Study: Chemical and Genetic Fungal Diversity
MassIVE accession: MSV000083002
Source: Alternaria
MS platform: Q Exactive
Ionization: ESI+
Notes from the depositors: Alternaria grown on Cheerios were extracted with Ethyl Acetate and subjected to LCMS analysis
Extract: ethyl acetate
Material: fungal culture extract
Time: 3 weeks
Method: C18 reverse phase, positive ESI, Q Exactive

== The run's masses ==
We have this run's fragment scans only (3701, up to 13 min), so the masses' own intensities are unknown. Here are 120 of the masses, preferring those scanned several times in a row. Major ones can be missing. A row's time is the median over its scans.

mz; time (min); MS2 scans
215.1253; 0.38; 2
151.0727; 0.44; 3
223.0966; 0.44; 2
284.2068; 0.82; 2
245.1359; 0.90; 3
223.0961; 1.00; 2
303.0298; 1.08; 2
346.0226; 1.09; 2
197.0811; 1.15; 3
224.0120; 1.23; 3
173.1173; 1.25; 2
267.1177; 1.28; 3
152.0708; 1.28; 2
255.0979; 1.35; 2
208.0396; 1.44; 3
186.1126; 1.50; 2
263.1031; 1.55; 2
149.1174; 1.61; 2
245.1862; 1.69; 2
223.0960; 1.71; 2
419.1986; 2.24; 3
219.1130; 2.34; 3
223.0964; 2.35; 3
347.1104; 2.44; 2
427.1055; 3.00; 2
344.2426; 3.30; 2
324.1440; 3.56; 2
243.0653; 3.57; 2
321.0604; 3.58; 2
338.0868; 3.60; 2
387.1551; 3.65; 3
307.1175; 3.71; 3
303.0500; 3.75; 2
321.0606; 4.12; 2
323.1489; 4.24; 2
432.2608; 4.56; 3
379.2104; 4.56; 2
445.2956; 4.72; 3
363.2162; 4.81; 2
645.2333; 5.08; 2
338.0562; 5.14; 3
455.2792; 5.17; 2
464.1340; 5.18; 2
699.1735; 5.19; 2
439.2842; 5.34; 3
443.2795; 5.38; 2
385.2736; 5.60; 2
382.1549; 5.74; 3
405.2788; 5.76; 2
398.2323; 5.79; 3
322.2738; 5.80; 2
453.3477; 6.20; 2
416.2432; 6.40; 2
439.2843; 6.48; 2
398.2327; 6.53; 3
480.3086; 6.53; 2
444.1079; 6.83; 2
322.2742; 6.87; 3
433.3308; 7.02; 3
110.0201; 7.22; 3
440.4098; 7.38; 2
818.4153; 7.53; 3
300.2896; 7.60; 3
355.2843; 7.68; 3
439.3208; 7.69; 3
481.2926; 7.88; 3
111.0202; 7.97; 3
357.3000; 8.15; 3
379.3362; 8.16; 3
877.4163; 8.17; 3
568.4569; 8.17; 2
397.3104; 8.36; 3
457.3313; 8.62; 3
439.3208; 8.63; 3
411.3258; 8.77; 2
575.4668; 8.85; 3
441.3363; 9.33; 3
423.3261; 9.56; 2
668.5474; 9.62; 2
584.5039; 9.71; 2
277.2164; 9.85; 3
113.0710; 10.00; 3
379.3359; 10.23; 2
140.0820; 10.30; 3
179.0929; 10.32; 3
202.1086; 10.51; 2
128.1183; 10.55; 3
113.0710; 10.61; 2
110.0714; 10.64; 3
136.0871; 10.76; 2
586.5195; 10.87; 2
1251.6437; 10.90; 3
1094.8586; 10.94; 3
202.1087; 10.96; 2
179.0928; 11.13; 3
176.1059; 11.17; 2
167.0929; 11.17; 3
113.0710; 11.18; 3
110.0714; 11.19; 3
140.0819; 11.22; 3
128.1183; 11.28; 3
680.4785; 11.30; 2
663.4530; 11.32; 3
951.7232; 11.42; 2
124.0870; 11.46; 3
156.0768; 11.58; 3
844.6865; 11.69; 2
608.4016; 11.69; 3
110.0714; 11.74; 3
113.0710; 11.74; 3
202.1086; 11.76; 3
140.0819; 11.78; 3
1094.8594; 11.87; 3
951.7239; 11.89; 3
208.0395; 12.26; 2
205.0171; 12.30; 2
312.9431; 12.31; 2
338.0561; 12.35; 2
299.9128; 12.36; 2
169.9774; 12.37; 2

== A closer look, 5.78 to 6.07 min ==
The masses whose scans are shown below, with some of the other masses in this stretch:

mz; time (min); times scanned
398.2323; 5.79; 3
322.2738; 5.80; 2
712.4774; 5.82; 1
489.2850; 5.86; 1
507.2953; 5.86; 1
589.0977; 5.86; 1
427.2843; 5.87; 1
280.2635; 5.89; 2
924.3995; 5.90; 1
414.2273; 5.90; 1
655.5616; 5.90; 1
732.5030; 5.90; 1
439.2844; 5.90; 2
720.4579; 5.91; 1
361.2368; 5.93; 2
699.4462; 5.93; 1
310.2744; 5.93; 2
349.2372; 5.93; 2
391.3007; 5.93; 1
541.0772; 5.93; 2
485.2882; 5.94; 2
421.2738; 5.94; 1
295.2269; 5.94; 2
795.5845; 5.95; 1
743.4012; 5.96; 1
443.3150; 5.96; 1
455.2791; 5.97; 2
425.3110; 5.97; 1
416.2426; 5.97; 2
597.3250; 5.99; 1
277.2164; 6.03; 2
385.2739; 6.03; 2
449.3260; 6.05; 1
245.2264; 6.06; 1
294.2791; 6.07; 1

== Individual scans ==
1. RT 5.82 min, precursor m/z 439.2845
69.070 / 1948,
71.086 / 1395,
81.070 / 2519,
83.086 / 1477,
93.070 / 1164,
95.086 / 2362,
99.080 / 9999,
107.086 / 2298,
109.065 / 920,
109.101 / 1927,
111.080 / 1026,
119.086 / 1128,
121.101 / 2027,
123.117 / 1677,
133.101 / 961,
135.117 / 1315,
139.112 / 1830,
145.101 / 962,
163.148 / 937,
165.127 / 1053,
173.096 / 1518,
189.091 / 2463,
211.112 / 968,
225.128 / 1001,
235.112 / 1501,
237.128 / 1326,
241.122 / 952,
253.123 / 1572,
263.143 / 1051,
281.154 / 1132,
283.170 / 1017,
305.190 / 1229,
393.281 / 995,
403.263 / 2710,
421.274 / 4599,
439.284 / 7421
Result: Ion formula C28H39O4+; adduct and structure open. Confidence 0.98.
Peak assignments: 439.284 precursor | 421.274 C28H37O3+ (loss of H2O) | 403.263 C28H35O2+ (loss of 2 H2O) | 305.190 C22H25O+ | 283.170 C19H23O2+ | 281.154 C19H21O2+ | 263.143 C19H19O+ | 253.123 C17H17O2+ | 241.122 C16H17O2+ | 237.128 C17H17O+ | 235.112 C17H15O+ | 225.128 C16H17O+ | 211.112 C15H15O+ | 189.091 C12H13O2+ | 173.096 C12H13O+ | 165.127 C11H17O+ | 163.148 C12H19+ | 145.101 C11H13+ | 139.112 C9H15O+ | 135.117 C10H15+ | 133.101 C10H13+ | 123.117 C9H15+ | 119.086 C9H11+ | 111.080 C7H11O+ | 109.101 C8H13+ | 109.065 C7H9O+ | 107.086 C8H11+ | 99.080 C6H11O+ | 95.086 C7H11+ | 93.070 C7H9+ | 83.086 C6H11+ | 81.070 C6H9+ | 71.086 C5H11+ | 69.070 C5H9+

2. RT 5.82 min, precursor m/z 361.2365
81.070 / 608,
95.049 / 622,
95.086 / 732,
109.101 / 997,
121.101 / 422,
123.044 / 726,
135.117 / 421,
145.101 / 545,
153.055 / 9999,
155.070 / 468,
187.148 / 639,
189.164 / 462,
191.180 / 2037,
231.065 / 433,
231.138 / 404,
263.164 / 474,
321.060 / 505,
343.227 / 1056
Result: Likely formula C22H32O4 ([M+H]+, ion C22H33O4+). Confidence 0.88.
Peak assignments: 343.227 C22H31O3+ (loss of H2O) | 263.164 C16H23O3+ (loss of C6H10O) | 231.138 C15H19O2+ | 191.180 C14H23+ | 189.164 C14H21+ | 187.148 C14H19+ | 155.070 C8H11O3+ | 153.055 C8H9O3+ | 145.101 C11H13+ | 135.117 C10H15+ | 123.044 C7H7O2+ | 109.101 C8H13+ | 95.086 C7H11+ | 95.049 C6H7O+ | 81.070 C6H9+

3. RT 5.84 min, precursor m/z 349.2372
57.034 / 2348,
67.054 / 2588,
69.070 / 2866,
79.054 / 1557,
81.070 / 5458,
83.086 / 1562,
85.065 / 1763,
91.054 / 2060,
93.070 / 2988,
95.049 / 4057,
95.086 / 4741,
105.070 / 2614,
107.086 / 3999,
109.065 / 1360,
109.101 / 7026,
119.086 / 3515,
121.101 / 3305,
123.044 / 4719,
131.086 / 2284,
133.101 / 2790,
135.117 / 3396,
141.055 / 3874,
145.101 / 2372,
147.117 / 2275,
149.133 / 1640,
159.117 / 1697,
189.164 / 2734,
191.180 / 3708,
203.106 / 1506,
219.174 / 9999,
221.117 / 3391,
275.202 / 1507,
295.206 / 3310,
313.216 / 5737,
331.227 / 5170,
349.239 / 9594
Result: Ion formula C21H33O4+; adduct and structure open. Confidence 1.00. Likely class: Prenol lipids.
Peak assignments: 349.239 precursor | 331.227 C21H31O3+ (loss of H2O) | 313.216 C21H29O2+ (loss of 2 H2O) | 295.206 C21H27O+ (loss of 3 H2O) | 275.202 C18H27O2+ (loss of C3H6O2) | 221.117 C13H17O3+ | 219.174 C15H23O+ | 203.106 C13H15O2+ | 191.180 C14H23+ | 189.164 C14H21+ | 159.117 C12H15+ | 149.133 C11H17+ | 147.117 C11H15+ | 145.101 C11H13+ | 141.055 C7H9O3+ | 135.117 C10H15+ | 133.101 C10H13+ | 131.086 C10H11+ | 123.044 C7H7O2+ | 119.086 C9H11+ | 109.101 C8H13+ | 109.065 C7H9O+ | 107.086 C8H11+ | 105.070 C8H9+ | 95.086 C7H11+ | 95.049 C6H7O+ | 93.070 C7H9+ | 91.054 C7H7+ | 85.065 C5H9O+ | 83.086 C6H11+ | 81.070 C6H9+ | 79.054 C6H7+ | 69.070 C5H9+ | 67.054 C5H7+ | 57.034 C3H5O+

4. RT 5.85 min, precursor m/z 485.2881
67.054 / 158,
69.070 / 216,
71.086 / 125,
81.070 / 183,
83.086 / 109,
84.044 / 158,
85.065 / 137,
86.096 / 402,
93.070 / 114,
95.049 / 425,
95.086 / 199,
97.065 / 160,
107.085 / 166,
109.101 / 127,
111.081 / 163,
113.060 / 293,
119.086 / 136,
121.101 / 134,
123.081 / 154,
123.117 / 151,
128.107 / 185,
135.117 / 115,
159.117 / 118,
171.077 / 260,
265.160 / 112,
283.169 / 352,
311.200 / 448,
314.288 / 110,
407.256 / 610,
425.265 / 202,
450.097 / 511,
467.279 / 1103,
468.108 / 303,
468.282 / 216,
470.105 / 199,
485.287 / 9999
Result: Precursor loses H2O to 467.279. By mass alone: 171.077 C7H11N2O3+, 159.117 C12H15+, 135.117 C10H15+, 128.107 C7H14NO+, 123.117 C9H15+, 123.081 C8H11O+, 119.086 C9H11+, 113.060 C6H9O2+, 111.081 C7H11O+, 109.101 C8H13+, 107.085 C8H11+, 97.065 C6H9O+, 95.086 C7H11+, 95.049 C6H7O+, 93.070 C7H9+, 86.096 C5H12N+, 85.065 C5H9O+, 84.044 C4H6NO+, 83.086 C6H11+, 81.070 C6H9+, 71.086 C5H11+, 69.070 C5H9+, 67.054 C5H7+. Possible markers: 86.096 (leucine or isoleucine immonium).

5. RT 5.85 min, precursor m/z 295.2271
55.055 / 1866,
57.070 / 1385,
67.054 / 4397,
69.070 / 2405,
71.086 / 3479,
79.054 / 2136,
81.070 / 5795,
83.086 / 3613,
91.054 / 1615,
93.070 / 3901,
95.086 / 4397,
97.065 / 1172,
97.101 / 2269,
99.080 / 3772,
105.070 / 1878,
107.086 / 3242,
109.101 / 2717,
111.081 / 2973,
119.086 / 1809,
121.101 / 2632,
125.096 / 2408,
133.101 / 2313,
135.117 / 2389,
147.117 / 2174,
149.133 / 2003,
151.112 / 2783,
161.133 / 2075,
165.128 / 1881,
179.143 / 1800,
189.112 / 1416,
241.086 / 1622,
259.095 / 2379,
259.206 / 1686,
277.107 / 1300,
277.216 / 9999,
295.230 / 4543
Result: Ion formula C18H31O3+; adduct and structure open. Confidence 1.00.
Peak assignments: 295.230 precursor | 277.216 C18H29O2+ (loss of H2O) | 259.206 C18H27O+ (loss of 2 H2O) | 179.143 C12H19O+ | 165.128 C11H17O+ | 161.133 C12H17+ | 151.112 C10H15O+ | 149.133 C11H17+ | 147.117 C11H15+ | 135.117 C10H15+ | 133.101 C10H13+ | 125.096 C8H13O+ | 119.086 C9H11+ | 111.081 C7H11O+ | 109.101 C8H13+ | 107.086 C8H11+ | 105.070 C8H9+ | 99.080 C6H11O+ | 97.101 C7H13+ | 97.065 C6H9O+ | 95.086 C7H11+ | 93.070 C7H9+ | 91.054 C7H7+ | 83.086 C6H11+ | 81.070 C6H9+ | 79.054 C6H7+ | 71.086 C5H11+ | 69.070 C5H9+ | 67.054 C5H7+ | 57.070 C4H9+ | 55.055 C4H7+

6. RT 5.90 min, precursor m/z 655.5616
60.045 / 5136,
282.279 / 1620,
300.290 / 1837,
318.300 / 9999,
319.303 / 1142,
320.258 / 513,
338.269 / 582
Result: Ion formula probably C38H75N2O6+. Confidence 0.73.
Peak assignments: 338.269 C20H36NO3+ | 320.258 C20H34NO2+ | 318.300 C18H40NO3+ | 300.290 C18H38NO2+ | 282.279 C18H36NO+ | 60.045 C2H6NO+

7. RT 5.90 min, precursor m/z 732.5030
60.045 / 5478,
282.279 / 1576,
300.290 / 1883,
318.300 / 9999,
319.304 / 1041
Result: Tentative formulas, best first: C35H75NO12P+, score 0.31; C42H70NO9+, score 0.16; C40H71NNaO9+, score 0.11. By mass alone: 60.045 C2H6NO+.

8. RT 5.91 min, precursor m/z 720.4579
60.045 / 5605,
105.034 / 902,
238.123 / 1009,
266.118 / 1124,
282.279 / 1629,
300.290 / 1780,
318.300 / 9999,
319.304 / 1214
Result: Tentative formulas, best first: C42H62N3O7+, score 0.11. By mass alone: 60.045 C2H6NO+.

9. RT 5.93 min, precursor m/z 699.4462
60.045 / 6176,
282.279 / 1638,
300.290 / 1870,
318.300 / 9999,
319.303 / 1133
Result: By mass alone: 60.045 C2H6NO+.

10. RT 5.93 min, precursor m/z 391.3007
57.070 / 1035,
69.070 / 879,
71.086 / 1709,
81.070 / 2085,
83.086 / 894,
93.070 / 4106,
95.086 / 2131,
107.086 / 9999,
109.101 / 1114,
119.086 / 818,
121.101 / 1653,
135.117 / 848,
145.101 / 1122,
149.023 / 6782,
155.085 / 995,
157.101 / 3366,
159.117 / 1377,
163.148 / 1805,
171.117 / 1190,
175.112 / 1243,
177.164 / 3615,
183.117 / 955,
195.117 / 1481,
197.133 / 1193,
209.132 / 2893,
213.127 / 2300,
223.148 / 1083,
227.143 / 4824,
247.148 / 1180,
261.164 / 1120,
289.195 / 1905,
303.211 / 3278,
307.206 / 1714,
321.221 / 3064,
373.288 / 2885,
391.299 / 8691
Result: Ion formula probably C28H39O+. Another ion of the same compound would help confirm this. Confidence 0.60.
Peak assignments: 391.299 precursor | 321.221 C23H29O+ (loss of C5H10) | 307.206 C22H27O+ (loss of C6H12) | 303.211 C23H27+ (loss of C5H12O) | 289.195 C22H25+ | 261.164 C20H21+ | 247.148 C19H19+ | 227.143 C16H19O+ | 223.148 C17H19+ | 213.127 C15H17O+ | 209.132 C16H17+ | 197.133 C15H17+ | 195.117 C15H15+ | 183.117 C14H15+ | 177.164 C13H21+ | 175.112 C12H15O+ | 171.117 C13H15+ | 163.148 C12H19+ | 159.117 C12H15+ | 157.101 C12H13+ | 155.085 C12H11+ | 145.101 C11H13+ | 135.117 C10H15+ | 119.086 C9H11+ | 109.101 C8H13+ | 107.086 C8H11+ | 95.086 C7H11+ | 93.070 C7H9+ | 83.086 C6H11+ | 81.070 C6H9+ | 71.086 C5H11+ | 69.070 C5H9+ | 57.070 C4H9+

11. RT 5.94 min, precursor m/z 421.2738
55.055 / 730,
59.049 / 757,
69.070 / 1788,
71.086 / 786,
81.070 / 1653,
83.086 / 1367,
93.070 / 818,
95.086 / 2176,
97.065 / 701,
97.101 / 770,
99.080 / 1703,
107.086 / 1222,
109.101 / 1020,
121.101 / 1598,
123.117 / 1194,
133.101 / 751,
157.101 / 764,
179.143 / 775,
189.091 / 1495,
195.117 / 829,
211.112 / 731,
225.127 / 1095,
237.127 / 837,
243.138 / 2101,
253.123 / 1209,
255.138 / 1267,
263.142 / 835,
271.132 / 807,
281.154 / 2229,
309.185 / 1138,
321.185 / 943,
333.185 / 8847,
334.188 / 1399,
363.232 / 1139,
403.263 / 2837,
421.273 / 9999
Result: Ion formula probably C28H37O3+. The call may need more than this one scan. Confidence 0.54.
Peak assignments: 421.273 precursor | 403.263 C28H35O2+ (loss of H2O) | 363.232 C25H31O2+ (loss of C3H6O) | 333.185 C23H25O2+ (loss of C5H12O) | 321.185 C22H25O2+ | 309.185 C21H25O2+ | 281.154 C19H21O2+ | 271.132 C17H19O3+ | 263.142 C19H19O+ | 255.138 C17H19O2+ | 253.123 C17H17O2+ | 243.138 C16H19O2+ | 237.127 C17H17O+ | 225.127 C16H17O+ | 211.112 C15H15O+ | 195.117 C15H15+ | 189.091 C12H13O2+ | 179.143 C12H19O+ | 157.101 C12H13+ | 133.101 C10H13+ | 123.117 C9H15+ | 109.101 C8H13+ | 107.086 C8H11+ | 99.080 C6H11O+ | 97.101 C7H13+ | 97.065 C6H9O+ | 95.086 C7H11+ | 93.070 C7H9+ | 83.086 C6H11+ | 81.070 C6H9+ | 71.086 C5H11+ | 69.070 C5H9+ | 59.049 C3H7O+ | 55.055 C4H7+

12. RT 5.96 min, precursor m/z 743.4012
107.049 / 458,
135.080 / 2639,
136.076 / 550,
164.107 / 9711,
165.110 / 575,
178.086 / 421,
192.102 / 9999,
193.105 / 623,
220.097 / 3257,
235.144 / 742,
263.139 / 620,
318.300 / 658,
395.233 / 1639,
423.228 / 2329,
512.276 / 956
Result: Ion formula probably C42H55N4O8+. Confidence 0.78.
Peak assignments: 512.276 C28H38N3O6+ | 423.228 C25H31N2O4+ | 395.233 C24H31N2O3+ | 318.300 C18H40NO3+ | 263.139 C14H19N2O3+ | 235.144 C13H19N2O2+ | 220.097 C12H14NO3+ | 192.102 C11H14NO2+ | 178.086 C10H12NO2+ | 164.107 C10H14NO+ | 136.076 C8H10NO+ | 135.080 C9H11O+ | 107.049 C7H7O+

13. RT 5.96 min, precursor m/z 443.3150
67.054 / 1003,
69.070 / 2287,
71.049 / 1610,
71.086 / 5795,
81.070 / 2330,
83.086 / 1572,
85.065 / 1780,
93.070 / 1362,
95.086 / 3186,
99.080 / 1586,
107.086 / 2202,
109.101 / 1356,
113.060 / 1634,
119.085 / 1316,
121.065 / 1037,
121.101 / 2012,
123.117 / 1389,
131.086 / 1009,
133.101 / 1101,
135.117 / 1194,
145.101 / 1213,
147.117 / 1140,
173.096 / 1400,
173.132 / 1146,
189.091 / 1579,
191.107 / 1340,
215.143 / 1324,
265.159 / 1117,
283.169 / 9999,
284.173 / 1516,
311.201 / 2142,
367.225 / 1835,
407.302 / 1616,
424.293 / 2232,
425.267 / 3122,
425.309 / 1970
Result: Ion formula probably C28H43O4+. Confidence 0.85.
Chance of each structure for C28H44O5 [M+H-H2O]+: C=C(C(O)CC(C)C(C)C)C1CCC2(O)C3=CC(=O)C4CC(O)C(O)CC4(C)C3CCC12C, p=0.15 | something else, p=0.85
Peak assignments: 311.201 C21H27O2+ | 283.169 C19H23O2+ | 215.143 C15H19O+ | 191.107 C12H15O2+ | 189.091 C12H13O2+ | 173.132 C13H17+ | 173.096 C12H13O+ | 147.117 C11H15+ | 145.101 C11H13+ | 135.117 C10H15+ | 133.101 C10H13+ | 131.086 C10H11+ | 123.117 C9H15+ | 121.065 C8H9O+ | 119.085 C9H11+ | 113.060 C6H9O2+ | 109.101 C8H13+ | 107.086 C8H11+ | 99.080 C6H11O+ | 95.086 C7H11+ | 93.070 C7H9+ | 85.065 C5H9O+ | 83.086 C6H11+ | 81.070 C6H9+ | 71.086 C5H11+ | 71.049 C4H7O+ | 69.070 C5H9+ | 67.054 C5H7+

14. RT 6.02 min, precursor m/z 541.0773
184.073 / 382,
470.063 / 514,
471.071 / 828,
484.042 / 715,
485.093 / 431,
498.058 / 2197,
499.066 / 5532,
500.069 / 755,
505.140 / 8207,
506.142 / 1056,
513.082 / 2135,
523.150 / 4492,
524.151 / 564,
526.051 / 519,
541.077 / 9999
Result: Likely formula C29H16O11 ([M+H]+, ion C29H17O11+).

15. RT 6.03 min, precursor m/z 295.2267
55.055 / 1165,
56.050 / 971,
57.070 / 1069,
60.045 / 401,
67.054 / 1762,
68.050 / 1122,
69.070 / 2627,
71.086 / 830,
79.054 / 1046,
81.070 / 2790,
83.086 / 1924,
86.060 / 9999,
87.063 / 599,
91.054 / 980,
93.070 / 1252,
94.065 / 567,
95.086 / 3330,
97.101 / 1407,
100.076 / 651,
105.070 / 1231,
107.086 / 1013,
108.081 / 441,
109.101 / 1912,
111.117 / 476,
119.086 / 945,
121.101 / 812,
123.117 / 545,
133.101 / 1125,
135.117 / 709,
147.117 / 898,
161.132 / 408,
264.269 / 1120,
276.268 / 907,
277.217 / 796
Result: Ion formula C18H31O3+; adduct and structure open. Confidence 1.00.
Peak assignments: 277.217 C18H29O2+ (loss of H2O) | 161.132 C12H17+ | 147.117 C11H15+ | 135.117 C10H15+ | 133.101 C10H13+ | 123.117 C9H15+ | 119.086 C9H11+ | 111.117 C8H15+ | 109.101 C8H13+ | 107.086 C8H11+ | 105.070 C8H9+ | 97.101 C7H13+ | 95.086 C7H11+ | 93.070 C7H9+ | 91.054 C7H7+ | 83.086 C6H11+ | 81.070 C6H9+ | 79.054 C6H7+ | 71.086 C5H11+ | 69.070 C5H9+ | 67.054 C5H7+ | 57.070 C4H9+ | 55.055 C4H7+

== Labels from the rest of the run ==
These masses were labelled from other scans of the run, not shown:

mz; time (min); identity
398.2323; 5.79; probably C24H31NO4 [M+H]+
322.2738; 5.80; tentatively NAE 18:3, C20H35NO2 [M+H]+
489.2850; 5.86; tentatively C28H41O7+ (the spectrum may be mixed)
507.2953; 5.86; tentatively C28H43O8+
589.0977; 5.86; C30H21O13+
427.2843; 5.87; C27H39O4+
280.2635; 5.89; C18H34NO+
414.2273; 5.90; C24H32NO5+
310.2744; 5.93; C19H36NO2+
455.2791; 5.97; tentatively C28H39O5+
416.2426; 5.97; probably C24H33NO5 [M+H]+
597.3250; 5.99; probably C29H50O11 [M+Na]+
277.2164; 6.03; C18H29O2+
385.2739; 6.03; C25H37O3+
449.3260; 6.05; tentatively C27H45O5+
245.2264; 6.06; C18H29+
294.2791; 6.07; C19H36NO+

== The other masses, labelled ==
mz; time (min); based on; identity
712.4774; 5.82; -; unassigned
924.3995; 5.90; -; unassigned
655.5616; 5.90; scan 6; tentatively C38H75N2O6+
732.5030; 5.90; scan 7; unassigned
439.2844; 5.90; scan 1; C28H39O4+
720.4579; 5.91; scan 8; unassigned
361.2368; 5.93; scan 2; probably C22H32O4 [M+H]+
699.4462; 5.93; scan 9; unassigned
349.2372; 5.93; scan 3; C21H33O4+
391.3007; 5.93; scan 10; tentatively C28H39O+
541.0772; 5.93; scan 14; probably C29H16O11 [M+H]+
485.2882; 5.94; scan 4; unassigned
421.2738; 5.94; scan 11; tentatively C28H37O3+
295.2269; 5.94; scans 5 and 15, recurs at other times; C18H31O3+ (perhaps background, or a peak's tail)
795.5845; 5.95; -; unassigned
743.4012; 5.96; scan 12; tentatively C42H55N4O8+
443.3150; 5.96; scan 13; tentatively C28H43O4+
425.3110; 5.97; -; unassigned